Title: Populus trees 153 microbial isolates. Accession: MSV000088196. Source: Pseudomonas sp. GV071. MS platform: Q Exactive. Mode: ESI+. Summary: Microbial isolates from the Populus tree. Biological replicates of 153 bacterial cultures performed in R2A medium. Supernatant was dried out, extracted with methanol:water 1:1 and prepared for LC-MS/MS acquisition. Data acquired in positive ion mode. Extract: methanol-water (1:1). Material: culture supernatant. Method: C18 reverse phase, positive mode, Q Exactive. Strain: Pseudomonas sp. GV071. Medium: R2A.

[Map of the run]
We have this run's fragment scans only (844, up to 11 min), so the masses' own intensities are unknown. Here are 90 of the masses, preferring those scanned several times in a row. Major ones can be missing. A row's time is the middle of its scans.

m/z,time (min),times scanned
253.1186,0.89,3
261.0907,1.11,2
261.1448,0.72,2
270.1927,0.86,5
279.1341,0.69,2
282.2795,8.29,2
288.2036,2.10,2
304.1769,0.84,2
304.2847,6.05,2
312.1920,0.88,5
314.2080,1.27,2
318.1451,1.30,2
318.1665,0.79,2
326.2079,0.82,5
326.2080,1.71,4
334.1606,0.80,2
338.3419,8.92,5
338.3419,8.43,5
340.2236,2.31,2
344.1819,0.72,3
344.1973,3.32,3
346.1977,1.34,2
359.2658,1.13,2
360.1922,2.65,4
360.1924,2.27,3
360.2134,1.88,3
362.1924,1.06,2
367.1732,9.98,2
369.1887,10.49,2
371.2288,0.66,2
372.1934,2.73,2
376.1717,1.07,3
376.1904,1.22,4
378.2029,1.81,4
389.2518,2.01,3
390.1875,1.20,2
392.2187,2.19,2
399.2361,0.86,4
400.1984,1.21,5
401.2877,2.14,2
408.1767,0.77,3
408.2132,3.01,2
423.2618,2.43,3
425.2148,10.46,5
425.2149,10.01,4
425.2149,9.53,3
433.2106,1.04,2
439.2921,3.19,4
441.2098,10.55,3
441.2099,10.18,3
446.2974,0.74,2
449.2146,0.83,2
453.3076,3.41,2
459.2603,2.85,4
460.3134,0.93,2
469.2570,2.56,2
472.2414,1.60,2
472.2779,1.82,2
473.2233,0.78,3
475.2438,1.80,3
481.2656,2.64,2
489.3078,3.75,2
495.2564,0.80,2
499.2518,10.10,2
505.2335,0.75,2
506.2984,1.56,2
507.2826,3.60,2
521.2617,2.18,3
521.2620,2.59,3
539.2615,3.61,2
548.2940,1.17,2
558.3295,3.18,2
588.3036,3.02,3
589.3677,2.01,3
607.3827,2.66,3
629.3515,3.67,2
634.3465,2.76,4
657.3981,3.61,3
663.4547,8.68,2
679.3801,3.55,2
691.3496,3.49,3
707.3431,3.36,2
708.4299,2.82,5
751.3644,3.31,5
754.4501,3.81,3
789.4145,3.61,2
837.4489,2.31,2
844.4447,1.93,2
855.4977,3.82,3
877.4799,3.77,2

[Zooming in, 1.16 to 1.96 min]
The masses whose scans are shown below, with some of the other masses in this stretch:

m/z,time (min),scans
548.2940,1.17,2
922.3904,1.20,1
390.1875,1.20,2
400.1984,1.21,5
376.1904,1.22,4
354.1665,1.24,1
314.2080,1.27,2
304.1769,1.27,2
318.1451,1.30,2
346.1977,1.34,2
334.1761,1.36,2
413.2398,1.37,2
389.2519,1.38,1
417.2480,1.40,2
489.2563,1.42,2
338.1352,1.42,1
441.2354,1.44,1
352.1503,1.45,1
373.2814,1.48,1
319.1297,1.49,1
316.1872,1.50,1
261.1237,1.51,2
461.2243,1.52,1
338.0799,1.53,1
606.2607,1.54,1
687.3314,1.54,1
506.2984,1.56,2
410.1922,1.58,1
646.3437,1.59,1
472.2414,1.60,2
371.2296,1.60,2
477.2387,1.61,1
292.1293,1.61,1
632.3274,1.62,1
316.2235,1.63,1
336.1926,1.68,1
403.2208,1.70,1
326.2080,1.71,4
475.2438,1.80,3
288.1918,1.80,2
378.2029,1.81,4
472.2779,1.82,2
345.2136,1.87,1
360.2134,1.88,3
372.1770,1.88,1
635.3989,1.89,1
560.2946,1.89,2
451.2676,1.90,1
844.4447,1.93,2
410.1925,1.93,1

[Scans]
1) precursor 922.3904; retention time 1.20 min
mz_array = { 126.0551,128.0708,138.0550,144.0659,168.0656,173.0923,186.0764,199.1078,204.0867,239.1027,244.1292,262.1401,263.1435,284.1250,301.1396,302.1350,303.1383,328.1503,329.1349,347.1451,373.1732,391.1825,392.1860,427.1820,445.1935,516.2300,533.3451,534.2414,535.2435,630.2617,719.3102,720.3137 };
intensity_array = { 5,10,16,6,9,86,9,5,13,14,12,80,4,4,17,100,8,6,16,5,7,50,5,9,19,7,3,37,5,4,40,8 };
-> C37H59N7O20, [M+H]+: (NAG)(anNAM)-AemA or an isomer (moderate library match). C(C)(=O)NC1C2OCC(O2)C(OC2OC(CO)C(O)C(O)C2NC(C)=O)C1OC(C)C(=O)NC(C)C(=O)NC(CCC(=O)NC(CCCC(N)C(=O)O)C(=O)NC(C)C(=O)O)C(=O)O. Class: Organic acids and derivatives / Carboxylic acids and derivatives.
Peaks: 126.0551 = C6H8NO2+ | 128.0708 = C6H10NO2+ | 138.0550 = C7H8NO2+ | 144.0659 = C6H10NO3+ | 168.0656 = C8H10NO3+ | 173.0923 = C7H13N2O3+ | 186.0764 = C8H12NO4+ | 199.1078 = C9H15N2O3+ | 204.0867 = C8H14NO5+ | 239.1027 = C11H15N2O4+ | 244.1292 = C10H18N3O4+ | 262.1401 = C10H20N3O5+ | 301.1396 = C13H21N2O6+ | 302.1350 = C12H20N3O6+ | 328.1503 = C14H22N3O6+ | 719.3102 = C29H47N6O15+

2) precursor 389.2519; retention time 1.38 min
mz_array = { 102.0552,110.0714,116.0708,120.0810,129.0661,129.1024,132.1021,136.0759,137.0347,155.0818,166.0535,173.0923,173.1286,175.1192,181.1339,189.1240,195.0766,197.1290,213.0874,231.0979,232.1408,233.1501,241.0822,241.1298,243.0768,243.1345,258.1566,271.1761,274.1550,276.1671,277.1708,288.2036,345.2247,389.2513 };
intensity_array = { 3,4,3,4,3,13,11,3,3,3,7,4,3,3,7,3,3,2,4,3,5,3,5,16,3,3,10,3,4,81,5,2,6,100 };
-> C16H33N6O5+; most likely C16H32N6O5 as [M+H]+. No structure assigned. Likely class: Polypeptides.
Peaks: 110.0714 = C5H8N3+ | 129.0661 = C5H9N2O2+ | 132.1021 = C6H14NO2+ | 173.0923 = C7H13N2O3+ | 175.1192 = C6H15N4O2+ | 181.1339 = C10H17N2O+ | 213.0874 = C9H13N2O4+ | 232.1408 = C8H18N5O3+ | 241.1298 = C10H17N4O3+ | 258.1566 = C10H20N5O3+ | 274.1550 = C15H20N3O2+ | 276.1671 = C10H22N5O4+ | 345.2247 = C14H29N6O4+ loss of C2H4O | 389.2513 = precursor

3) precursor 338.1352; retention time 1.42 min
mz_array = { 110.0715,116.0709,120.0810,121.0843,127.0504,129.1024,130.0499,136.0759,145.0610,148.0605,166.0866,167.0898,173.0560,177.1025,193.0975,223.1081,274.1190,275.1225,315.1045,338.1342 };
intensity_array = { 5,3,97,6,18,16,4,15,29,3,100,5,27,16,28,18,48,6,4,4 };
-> Tentatively Asp-Gly-Phe, NC(CC(=O)O)C(=O)NCC(=O)NC(Cc1ccccc1)C(=O)O or a related isomer (C15H19N3O6, [M+H]+).
Peaks: 110.0715 = C5H8N3+ | 127.0504 = C5H7N2O2+ | 136.0759 = C8H10NO+ | 145.0610 = C5H9N2O3+ | 166.0866 = C9H12NO2+ | 173.0560 = C6H9N2O4+ | 177.1025 = C10H13N2O+ | 193.0975 = C10H13N2O2+ | 223.1081 = C11H15N2O3+ | 274.1190 = C14H16N3O3+ loss of CH2O2 + H2O | 338.1342 = precursor

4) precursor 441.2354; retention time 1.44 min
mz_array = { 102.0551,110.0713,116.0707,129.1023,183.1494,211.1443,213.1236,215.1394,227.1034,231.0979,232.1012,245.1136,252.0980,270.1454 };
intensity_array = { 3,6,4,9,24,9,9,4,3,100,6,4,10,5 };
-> Low-mass fragments fit 110.0713 C5H8N3+. Ranked ion formulas (unconfirmed): C20H33N4O7+ 0.15. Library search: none.

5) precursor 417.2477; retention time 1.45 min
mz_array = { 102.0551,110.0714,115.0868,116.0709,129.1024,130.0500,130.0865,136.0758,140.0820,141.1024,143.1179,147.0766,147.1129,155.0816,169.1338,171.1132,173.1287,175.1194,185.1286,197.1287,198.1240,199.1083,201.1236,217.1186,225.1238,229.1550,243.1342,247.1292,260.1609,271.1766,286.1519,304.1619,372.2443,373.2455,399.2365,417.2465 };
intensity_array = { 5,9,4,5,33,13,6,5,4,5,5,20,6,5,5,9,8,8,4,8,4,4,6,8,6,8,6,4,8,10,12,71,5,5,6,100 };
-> Ion formula probably C17H33N6O6+.
Peaks: 102.0551 = C4H8NO2+ | 110.0714 = C5H8N3+ | 115.0868 = C5H11N2O+ | 116.0709 = C5H10NO2+ | 130.0500 = C5H8NO3+ | 130.0865 = C6H12NO2+ | 136.0758 = C8H10NO+ | 140.0820 = C6H10N3O+ | 141.1024 = C7H13N2O+ | 143.1179 = C7H15N2O+ | 147.0766 = C5H11N2O3+ | 147.1129 = C6H15N2O2+ | 155.0816 = C7H11N2O2+ | 169.1338 = C9H17N2O+ | 171.1132 = C8H15N2O2+ | 173.1287 = C8H17N2O2+ | 175.1194 = C6H15N4O2+ | 185.1286 = C9H17N2O2+ | 197.1287 = C10H17N2O2+ | 198.1240 = C9H16N3O2+ | 199.1083 = C9H15N2O3+ | 201.1236 = C9H17N2O3+ | 217.1186 = C9H17N2O4+ | 225.1238 = C11H17N2O3+ | 229.1550 = C11H21N2O3+ | 243.1342 = C11H19N2O4+ | 247.1292 = C10H19N2O5+ | 260.1609 = C11H22N3O4+ | 271.1766 = C12H23N4O3+ | 286.1519 = C11H20N5O4+ | 304.1619 = C11H22N5O5+ | 399.2365 = C17H31N6O5+ loss of H2O | 417.2465 = precursor

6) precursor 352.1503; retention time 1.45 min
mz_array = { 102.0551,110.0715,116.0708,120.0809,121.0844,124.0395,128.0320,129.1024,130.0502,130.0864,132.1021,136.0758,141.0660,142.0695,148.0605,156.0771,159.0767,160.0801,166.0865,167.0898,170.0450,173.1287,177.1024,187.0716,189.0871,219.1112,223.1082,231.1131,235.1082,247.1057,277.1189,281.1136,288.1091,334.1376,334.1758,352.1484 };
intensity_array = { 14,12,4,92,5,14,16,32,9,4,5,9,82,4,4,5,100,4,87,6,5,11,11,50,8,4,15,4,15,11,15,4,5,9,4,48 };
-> Tentatively Gly-Glu-Phe, NCC(=O)NC(CCC(=O)O)C(=O)NC(Cc1ccccc1)C(=O)O or a related isomer (C16H21N3O6, [M+H]+). Likely class: Carboxylic acids and derivatives.
Peaks: 102.0551 = C4H8NO2+ | 110.0715 = C5H8N3+ | 116.0708 = C5H10NO2+ | 124.0395 = C6H6NO2+ | 130.0502 = C5H8NO3+ | 130.0864 = C6H12NO2+ | 132.1021 = C6H14NO2+ | 136.0758 = C8H10NO+ | 141.0660 = C6H9N2O2+ | 148.0605 = C5H10NO4+ | 156.0771 = C6H10N3O2+ | 159.0767 = C6H11N2O3+ | 166.0865 = C9H12NO2+ | 170.0450 = C7H8NO4+ | 173.1287 = C8H17N2O2+ | 177.1024 = C10H13N2O+ | 187.0716 = C7H11N2O4+ | 189.0871 = C7H13N2O4+ | 223.1082 = C11H15N2O3+ | 231.1131 = C13H15N2O2+ | 235.1082 = C12H15N2O3+ | 277.1189 = C14H17N2O4+ loss of C2H5NO2 | 281.1136 = C13H17N2O5+ loss of C3H5NO | 352.1484 = precursor

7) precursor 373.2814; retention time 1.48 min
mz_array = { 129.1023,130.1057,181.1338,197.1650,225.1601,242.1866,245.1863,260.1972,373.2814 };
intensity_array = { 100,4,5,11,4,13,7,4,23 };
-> Tentatively Leu-Lys-Leu, CC(C)CC(N)C(=O)NC(CCCCN)C(=O)NC(CC(C)C)C(=O)O or a related isomer (C18H36N4O4, [M+H]+).
Peaks: 181.1338 = C10H17N2O+ | 197.1650 = C11H21N2O+ | 242.1866 = C12H24N3O2+ | 245.1863 = C12H25N2O3+ | 373.2814 = precursor

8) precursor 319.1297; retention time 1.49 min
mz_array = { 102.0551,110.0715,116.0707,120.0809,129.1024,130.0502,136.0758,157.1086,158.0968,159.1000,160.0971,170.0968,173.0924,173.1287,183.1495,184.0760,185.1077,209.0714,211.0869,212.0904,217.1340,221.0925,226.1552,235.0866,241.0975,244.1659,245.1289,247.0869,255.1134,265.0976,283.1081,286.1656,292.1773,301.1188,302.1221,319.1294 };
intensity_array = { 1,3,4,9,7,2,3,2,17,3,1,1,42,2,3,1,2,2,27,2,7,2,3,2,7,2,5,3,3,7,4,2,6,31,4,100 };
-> Ion formula probably C16H19N2O5+.
Peaks: 116.0707 = C5H10NO2+ | 136.0758 = C8H10NO+ | 158.0968 = C11H12N+ | 173.0924 = C7H13N2O3+ | 185.1077 = C12H13N2+ | 209.0714 = C13H9N2O+ | 211.0869 = C13H11N2O+ | 217.1340 = C13H17N2O+ | 221.0925 = C11H13N2O3+ loss of C5H6O2 | 241.0975 = C14H13N2O2+ loss of C2H6O3 | 245.1289 = C14H17N2O2+ loss of C2H2O3 | 247.0869 = C16H11N2O+ | 255.1134 = C15H15N2O2+ loss of CH2O2 + H2O | 265.0976 = C16H13N2O2+ loss of 3 H2O | 283.1081 = C16H15N2O3+ loss of 2 H2O | 301.1188 = C16H17N2O4+ loss of H2O | 319.1294 = precursor

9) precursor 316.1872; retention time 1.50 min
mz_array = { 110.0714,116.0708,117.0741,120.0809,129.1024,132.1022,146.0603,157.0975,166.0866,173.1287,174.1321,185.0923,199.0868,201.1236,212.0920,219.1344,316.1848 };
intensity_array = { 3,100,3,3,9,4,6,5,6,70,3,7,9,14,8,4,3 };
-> Tentatively Leu-Ser-Pro, CC(C)CC(N)C(=O)NC(CO)C(=O)N1CCCC1C(=O)O or a related isomer (C14H25N3O5, [M+H]+). Likely class: Carboxylic acids and derivatives.
Peaks: 116.0708 = C5H10NO2+ | 146.0603 = C9H8NO+ | 157.0975 = C7H13N2O2+ | 166.0866 = C9H12NO2+ | 173.1287 = C8H17N2O2+ | 185.0923 = C8H13N2O3+ | 199.0868 = C12H11N2O+ | 201.1236 = C9H17N2O3+ | 212.0920 = C10H14NO4+ | 316.1848 = precursor

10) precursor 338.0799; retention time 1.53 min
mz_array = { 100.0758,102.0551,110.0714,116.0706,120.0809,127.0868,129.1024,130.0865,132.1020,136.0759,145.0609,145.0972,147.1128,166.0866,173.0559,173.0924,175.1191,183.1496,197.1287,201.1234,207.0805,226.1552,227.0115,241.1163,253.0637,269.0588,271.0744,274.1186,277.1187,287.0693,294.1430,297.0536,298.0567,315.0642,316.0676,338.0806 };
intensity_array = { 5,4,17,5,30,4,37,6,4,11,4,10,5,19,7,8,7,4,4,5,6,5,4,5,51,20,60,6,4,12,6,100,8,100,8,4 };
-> Low-mass fragments fit 173.0924 C7H13N2O3+, 173.0559 C6H9N2O4+, 166.0866 C9H12NO2+, 136.0759 C8H10NO+, 130.0865 C6H12NO2+, 110.0714 C5H8N3+. Often a marker: 110.0714 (histidine immonium); isomers are possible. No formula scored well. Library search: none.

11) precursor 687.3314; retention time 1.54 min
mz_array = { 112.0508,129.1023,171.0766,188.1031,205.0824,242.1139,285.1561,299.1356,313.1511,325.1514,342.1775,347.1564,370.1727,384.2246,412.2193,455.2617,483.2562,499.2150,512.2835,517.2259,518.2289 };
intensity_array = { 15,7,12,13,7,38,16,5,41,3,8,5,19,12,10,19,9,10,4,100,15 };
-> C28H47N8O12+; most likely C28H46N8O12 as [M+H]+. No structure assigned.
Peaks: 112.0508 = C4H6N3O+ | 171.0766 = C7H11N2O3+ | 188.1031 = C7H14N3O3+ | 205.0824 = C7H13N2O5+ | 242.1139 = C10H16N3O4+ | 285.1561 = C12H21N4O4+ | 370.1727 = C15H24N5O6+ | 499.2150 = C20H31N6O9+ | 517.2259 = C20H33N6O10+

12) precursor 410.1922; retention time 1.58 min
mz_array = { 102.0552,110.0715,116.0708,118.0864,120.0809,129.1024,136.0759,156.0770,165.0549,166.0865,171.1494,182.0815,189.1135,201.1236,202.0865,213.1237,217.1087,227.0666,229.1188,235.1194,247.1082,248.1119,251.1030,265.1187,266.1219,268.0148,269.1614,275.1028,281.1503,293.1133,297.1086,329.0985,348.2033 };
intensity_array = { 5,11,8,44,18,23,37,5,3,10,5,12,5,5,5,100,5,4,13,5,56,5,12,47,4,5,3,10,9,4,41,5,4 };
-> Tentatively Glu-Tyr-Val, CC(C)C(NC(=O)C(Cc1ccc(O)cc1)NC(=O)C(N)CCC(=O)O)C(=O)O or a related isomer (C19H27N3O7, [M+H]+).
Peaks: 102.0552 = C4H8NO2+ | 110.0715 = C5H8N3+ | 116.0708 = C5H10NO2+ | 118.0864 = C5H12NO2+ | 136.0759 = C8H10NO+ | 156.0770 = C6H10N3O2+ | 166.0865 = C9H12NO2+ | 171.1494 = C9H19N2O+ | 182.0815 = C9H12NO3+ | 201.1236 = C9H17N2O3+ | 202.0865 = C12H12NO2+ | 213.1237 = C10H17N2O3+ | 227.0666 = C9H11N2O5+ | 229.1188 = C10H17N2O4+ | 247.1082 = C13H15N2O3+ | 251.1030 = C12H15N2O4+ | 265.1187 = C13H17N2O4+ | 275.1028 = C14H15N2O4+ | 281.1503 = C14H21N2O4+ | 293.1133 = C14H17N2O5+ | 297.1086 = C13H17N2O6+
Structure candidates for C19H27N3O7 [M+H]+, most likely first: Glu-Tyr-Val, CC(C)C(NC(=O)C(Cc1ccc(O)cc1)NC(=O)C(N)CCC(=O)O)C(=O)O, p=29% | something else, p=71%

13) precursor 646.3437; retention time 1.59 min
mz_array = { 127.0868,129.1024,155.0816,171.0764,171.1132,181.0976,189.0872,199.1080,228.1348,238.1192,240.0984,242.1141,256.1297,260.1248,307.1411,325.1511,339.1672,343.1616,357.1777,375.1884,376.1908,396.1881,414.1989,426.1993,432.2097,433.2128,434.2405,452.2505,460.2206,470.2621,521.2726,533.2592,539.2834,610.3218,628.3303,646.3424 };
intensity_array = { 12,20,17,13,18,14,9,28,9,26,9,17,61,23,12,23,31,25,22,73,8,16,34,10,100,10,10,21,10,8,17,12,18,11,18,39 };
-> C27H48N7O11+; most likely C27H47N7O11 as [M+H]+. No structure assigned.
Peaks: 127.0868 = C6H11N2O+ | 155.0816 = C7H11N2O2+ | 171.0764 = C7H11N2O3+ | 171.1132 = C8H15N2O2+ | 181.0976 = C9H13N2O2+ | 189.0872 = C7H13N2O4+ | 199.1080 = C9H15N2O3+ | 228.1348 = C10H18N3O3+ | 238.1192 = C11H16N3O3+ | 240.0984 = C10H14N3O4+ | 242.1141 = C10H16N3O4+ | 256.1297 = C11H18N3O4+ | 307.1411 = C14H19N4O4+ | 325.1511 = C14H21N4O5+ | 339.1672 = C15H23N4O5+ | 343.1616 = C14H23N4O6+ | 357.1777 = C15H25N4O6+ | 375.1884 = C15H27N4O7+ | 426.1993 = C18H28N5O7+ | 432.2097 = C17H30N5O8+ | 470.2621 = C21H36N5O7+ | 539.2834 = C24H39N6O8+ | 610.3218 = C27H44N7O9+ loss of 2 H2O | 628.3303 = C27H46N7O10+ loss of H2O | 646.3424 = precursor

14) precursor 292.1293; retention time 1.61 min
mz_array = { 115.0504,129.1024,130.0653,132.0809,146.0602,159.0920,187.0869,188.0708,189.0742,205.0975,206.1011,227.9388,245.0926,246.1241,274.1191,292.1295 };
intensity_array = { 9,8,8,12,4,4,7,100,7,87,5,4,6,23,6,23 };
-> Likely NC(CO)C(=O)NC(Cc1c[nH]c2ccccc12)C(=O)O or a close isomer (C14H17N3O4, [M+H]+). Likely class: Carboxylic acids and derivatives.
Peaks: 115.0504 = C4H7N2O2+ | 130.0653 = C9H8N+ | 132.0809 = C9H10N+ | 159.0920 = C10H11N2+ | 187.0869 = C11H11N2O+ | 188.0708 = C11H10NO2+ | 205.0975 = C11H13N2O2+ loss of C3H5NO2 | 245.0926 = C13H13N2O3+ loss of CH5NO | 246.1241 = C13H16N3O2+ loss of CH2O2 | 274.1191 = C14H16N3O3+ loss of H2O | 292.1295 = precursor

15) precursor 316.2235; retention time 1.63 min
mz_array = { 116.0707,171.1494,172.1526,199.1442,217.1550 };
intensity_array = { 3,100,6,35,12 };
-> Likely CC(C)C(N)C(=O)NC(C(=O)NC(C(=O)O)C(C)C)C(C)C or a close isomer (C15H29N3O4, [M+H]+).
Peaks: 171.1494 = C9H19N2O+ | 199.1442 = C10H19N2O2+ | 217.1550 = C10H21N2O3+ loss of C5H9NO

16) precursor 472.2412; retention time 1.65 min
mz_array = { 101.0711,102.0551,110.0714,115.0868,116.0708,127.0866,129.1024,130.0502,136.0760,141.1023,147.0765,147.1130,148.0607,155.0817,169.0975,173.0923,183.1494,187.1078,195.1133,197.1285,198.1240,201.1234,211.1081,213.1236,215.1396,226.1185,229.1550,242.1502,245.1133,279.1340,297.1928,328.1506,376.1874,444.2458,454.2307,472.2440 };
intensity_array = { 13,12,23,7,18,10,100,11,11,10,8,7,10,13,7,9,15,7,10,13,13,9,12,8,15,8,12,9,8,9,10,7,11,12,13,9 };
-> Ion formula probably C20H34N5O8+. This scan alone may not settle the call.
Peaks: 101.0711 = C4H9N2O+ | 102.0551 = C4H8NO2+ | 110.0714 = C5H8N3+ | 115.0868 = C5H11N2O+ | 116.0708 = C5H10NO2+ | 127.0866 = C6H11N2O+ | 130.0502 = C5H8NO3+ | 136.0760 = C8H10NO+ | 141.1023 = C7H13N2O+ | 147.0765 = C5H11N2O3+ | 147.1130 = C6H15N2O2+ | 148.0607 = C5H10NO4+ | 155.0817 = C7H11N2O2+ | 169.0975 = C8H13N2O2+ | 173.0923 = C7H13N2O3+ | 183.1494 = C10H19N2O+ | 187.1078 = C8H15N2O3+ | 195.1133 = C10H15N2O2+ | 197.1285 = C10H17N2O2+ | 198.1240 = C9H16N3O2+ | 201.1234 = C9H17N2O3+ | 211.1081 = C10H15N2O3+ | 213.1236 = C10H17N2O3+ | 215.1396 = C10H19N2O3+ | 226.1185 = C10H16N3O3+ | 229.1550 = C11H21N2O3+ | 242.1502 = C11H20N3O3+ | 245.1133 = C10H17N2O5+ | 279.1340 = C14H19N2O4+ | 297.1928 = C14H25N4O3+ | 328.1506 = C14H22N3O6+ | 376.1874 = C19H26N3O5+ | 444.2458 = C19H34N5O7+ loss of CO | 454.2307 = C20H32N5O7+ loss of H2O | 472.2440 = precursor

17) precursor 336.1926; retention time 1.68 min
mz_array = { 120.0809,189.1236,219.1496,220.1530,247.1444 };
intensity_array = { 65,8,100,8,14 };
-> Tentatively Phe-Val-Ala, CC(NC(=O)C(NC(=O)C(N)Cc1ccccc1)C(C)C)C(=O)O or a related isomer (C17H25N3O4, [M+H]+).
Peaks: 189.1236 = C8H17N2O3+ | 219.1496 = C13H19N2O+ | 247.1444 = C14H19N2O2+ loss of C3H7NO2
Structure candidates for C17H25N3O4 [M+H]+, most likely first: Phe-Val-Ala, CC(NC(=O)C(NC(=O)C(N)Cc1ccccc1)C(C)C)C(=O)O, p=35% | something else, p=65%

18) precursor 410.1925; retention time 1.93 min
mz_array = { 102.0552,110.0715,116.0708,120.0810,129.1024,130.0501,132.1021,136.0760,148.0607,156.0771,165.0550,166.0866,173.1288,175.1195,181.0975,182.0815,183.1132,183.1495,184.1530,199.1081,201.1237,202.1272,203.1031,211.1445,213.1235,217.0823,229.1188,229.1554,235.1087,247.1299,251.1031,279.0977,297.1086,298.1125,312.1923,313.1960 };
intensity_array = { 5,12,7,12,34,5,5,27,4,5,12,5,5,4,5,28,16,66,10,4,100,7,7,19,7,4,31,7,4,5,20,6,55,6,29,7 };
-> C19H28N3O7+; most likely C19H27N3O7 as [M+H]+. No structure assigned.
Peaks: 102.0552 = C4H8NO2+ | 110.0715 = C5H8N3+ | 116.0708 = C5H10NO2+ | 130.0501 = C5H8NO3+ | 132.1021 = C6H14NO2+ | 136.0760 = C8H10NO+ | 156.0771 = C6H10N3O2+ | 165.0550 = C9H9O3+ | 166.0866 = C9H12NO2+ | 173.1288 = C8H17N2O2+ | 181.0975 = C9H13N2O2+ | 182.0815 = C9H12NO3+ | 183.1132 = C9H15N2O2+ | 183.1495 = C10H19N2O+ | 201.1237 = C9H17N2O3+ | 203.1031 = C8H15N2O4+ | 211.1445 = C11H19N2O2+ | 213.1235 = C10H17N2O3+ | 229.1188 = C10H17N2O4+ | 229.1554 = C11H21N2O3+ | 247.1299 = C10H19N2O5+ | 251.1031 = C12H15N2O4+ | 279.0977 = C13H15N2O5+ | 297.1086 = C13H17N2O6+ | 312.1923 = C15H26N3O4+ loss of C4H2O3
Structure candidates for C19H27N3O7 [M+H]+, most likely first: Leu-Asp-Tyr, CC(C)CC(N)C(=O)NC(CC(=O)O)C(=O)NC(Cc1ccc(O)cc1)C(=O)O, p=7% | Ile-Asp-Tyr, CCC(C)C(N)C(=O)NC(CC(=O)O)C(=O)NC(Cc1ccc(O)cc1)C(=O)O, p=4% | something else, p=89%

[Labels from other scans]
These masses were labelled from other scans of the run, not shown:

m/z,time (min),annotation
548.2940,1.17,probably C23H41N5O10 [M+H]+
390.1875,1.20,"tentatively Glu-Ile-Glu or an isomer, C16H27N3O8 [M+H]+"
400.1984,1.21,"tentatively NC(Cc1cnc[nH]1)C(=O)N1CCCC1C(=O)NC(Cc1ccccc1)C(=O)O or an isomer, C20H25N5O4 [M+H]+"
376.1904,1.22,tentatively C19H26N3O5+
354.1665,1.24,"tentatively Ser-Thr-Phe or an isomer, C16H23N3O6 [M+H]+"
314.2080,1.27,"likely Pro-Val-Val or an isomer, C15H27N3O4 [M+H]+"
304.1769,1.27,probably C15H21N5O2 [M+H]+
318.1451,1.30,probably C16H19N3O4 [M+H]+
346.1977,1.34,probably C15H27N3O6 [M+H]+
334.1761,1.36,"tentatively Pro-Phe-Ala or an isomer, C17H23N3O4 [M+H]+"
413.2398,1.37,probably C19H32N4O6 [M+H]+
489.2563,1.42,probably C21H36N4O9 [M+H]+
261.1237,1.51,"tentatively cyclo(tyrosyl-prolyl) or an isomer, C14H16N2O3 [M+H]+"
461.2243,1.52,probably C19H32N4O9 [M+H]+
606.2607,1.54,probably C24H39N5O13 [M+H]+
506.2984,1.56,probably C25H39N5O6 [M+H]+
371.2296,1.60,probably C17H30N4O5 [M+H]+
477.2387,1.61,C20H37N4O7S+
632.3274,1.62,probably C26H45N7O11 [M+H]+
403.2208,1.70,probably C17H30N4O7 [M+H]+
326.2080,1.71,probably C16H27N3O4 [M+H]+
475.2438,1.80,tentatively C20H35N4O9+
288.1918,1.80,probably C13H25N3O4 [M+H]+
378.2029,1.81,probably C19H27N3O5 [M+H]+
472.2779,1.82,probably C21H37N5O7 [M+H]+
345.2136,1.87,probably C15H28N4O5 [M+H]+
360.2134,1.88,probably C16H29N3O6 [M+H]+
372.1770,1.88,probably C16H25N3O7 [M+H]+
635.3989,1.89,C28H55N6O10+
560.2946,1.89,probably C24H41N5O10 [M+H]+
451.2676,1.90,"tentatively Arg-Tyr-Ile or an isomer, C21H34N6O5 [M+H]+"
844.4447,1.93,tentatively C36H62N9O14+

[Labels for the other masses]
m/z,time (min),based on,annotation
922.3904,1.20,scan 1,"tentatively (NAG)(anNAM)-AemA or an isomer, C37H59N7O20 [M+H]+"
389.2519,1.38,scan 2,probably C16H32N6O5 [M+H]+
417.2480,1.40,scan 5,tentatively C17H33N6O6+
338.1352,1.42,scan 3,"tentatively Asp-Gly-Phe or an isomer, C15H19N3O6 [M+H]+"
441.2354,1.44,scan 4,not assigned
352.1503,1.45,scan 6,"tentatively Gly-Glu-Phe or an isomer, C16H21N3O6 [M+H]+"
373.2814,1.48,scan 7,"tentatively Leu-Lys-Leu or an isomer, C18H36N4O4 [M+H]+"
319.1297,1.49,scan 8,tentatively C16H19N2O5+
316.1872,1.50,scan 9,"tentatively Leu-Ser-Pro or an isomer, C14H25N3O5 [M+H]+"
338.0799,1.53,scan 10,not assigned
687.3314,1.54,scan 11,probably C28H46N8O12 [M+H]+
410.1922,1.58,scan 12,"tentatively Glu-Tyr-Val or an isomer, C19H27N3O7 [M+H]+"
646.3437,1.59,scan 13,probably C27H47N7O11 [M+H]+
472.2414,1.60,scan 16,tentatively C20H34N5O8+
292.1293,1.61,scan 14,"likely NC(CO)C(=O)NC(Cc1c[nH]c2ccccc12)C(=O)O or an isomer, C14H17N3O4 [M+H]+"
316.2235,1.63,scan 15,"likely CC(C)C(N)C(=O)NC(C(=O)NC(C(=O)O)C(C)C)C(C)C or an isomer, C15H29N3O4 [M+H]+"
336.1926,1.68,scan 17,"tentatively Phe-Val-Ala or an isomer, C17H25N3O4 [M+H]+"
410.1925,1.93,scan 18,probably C19H27N3O7 [M+H]+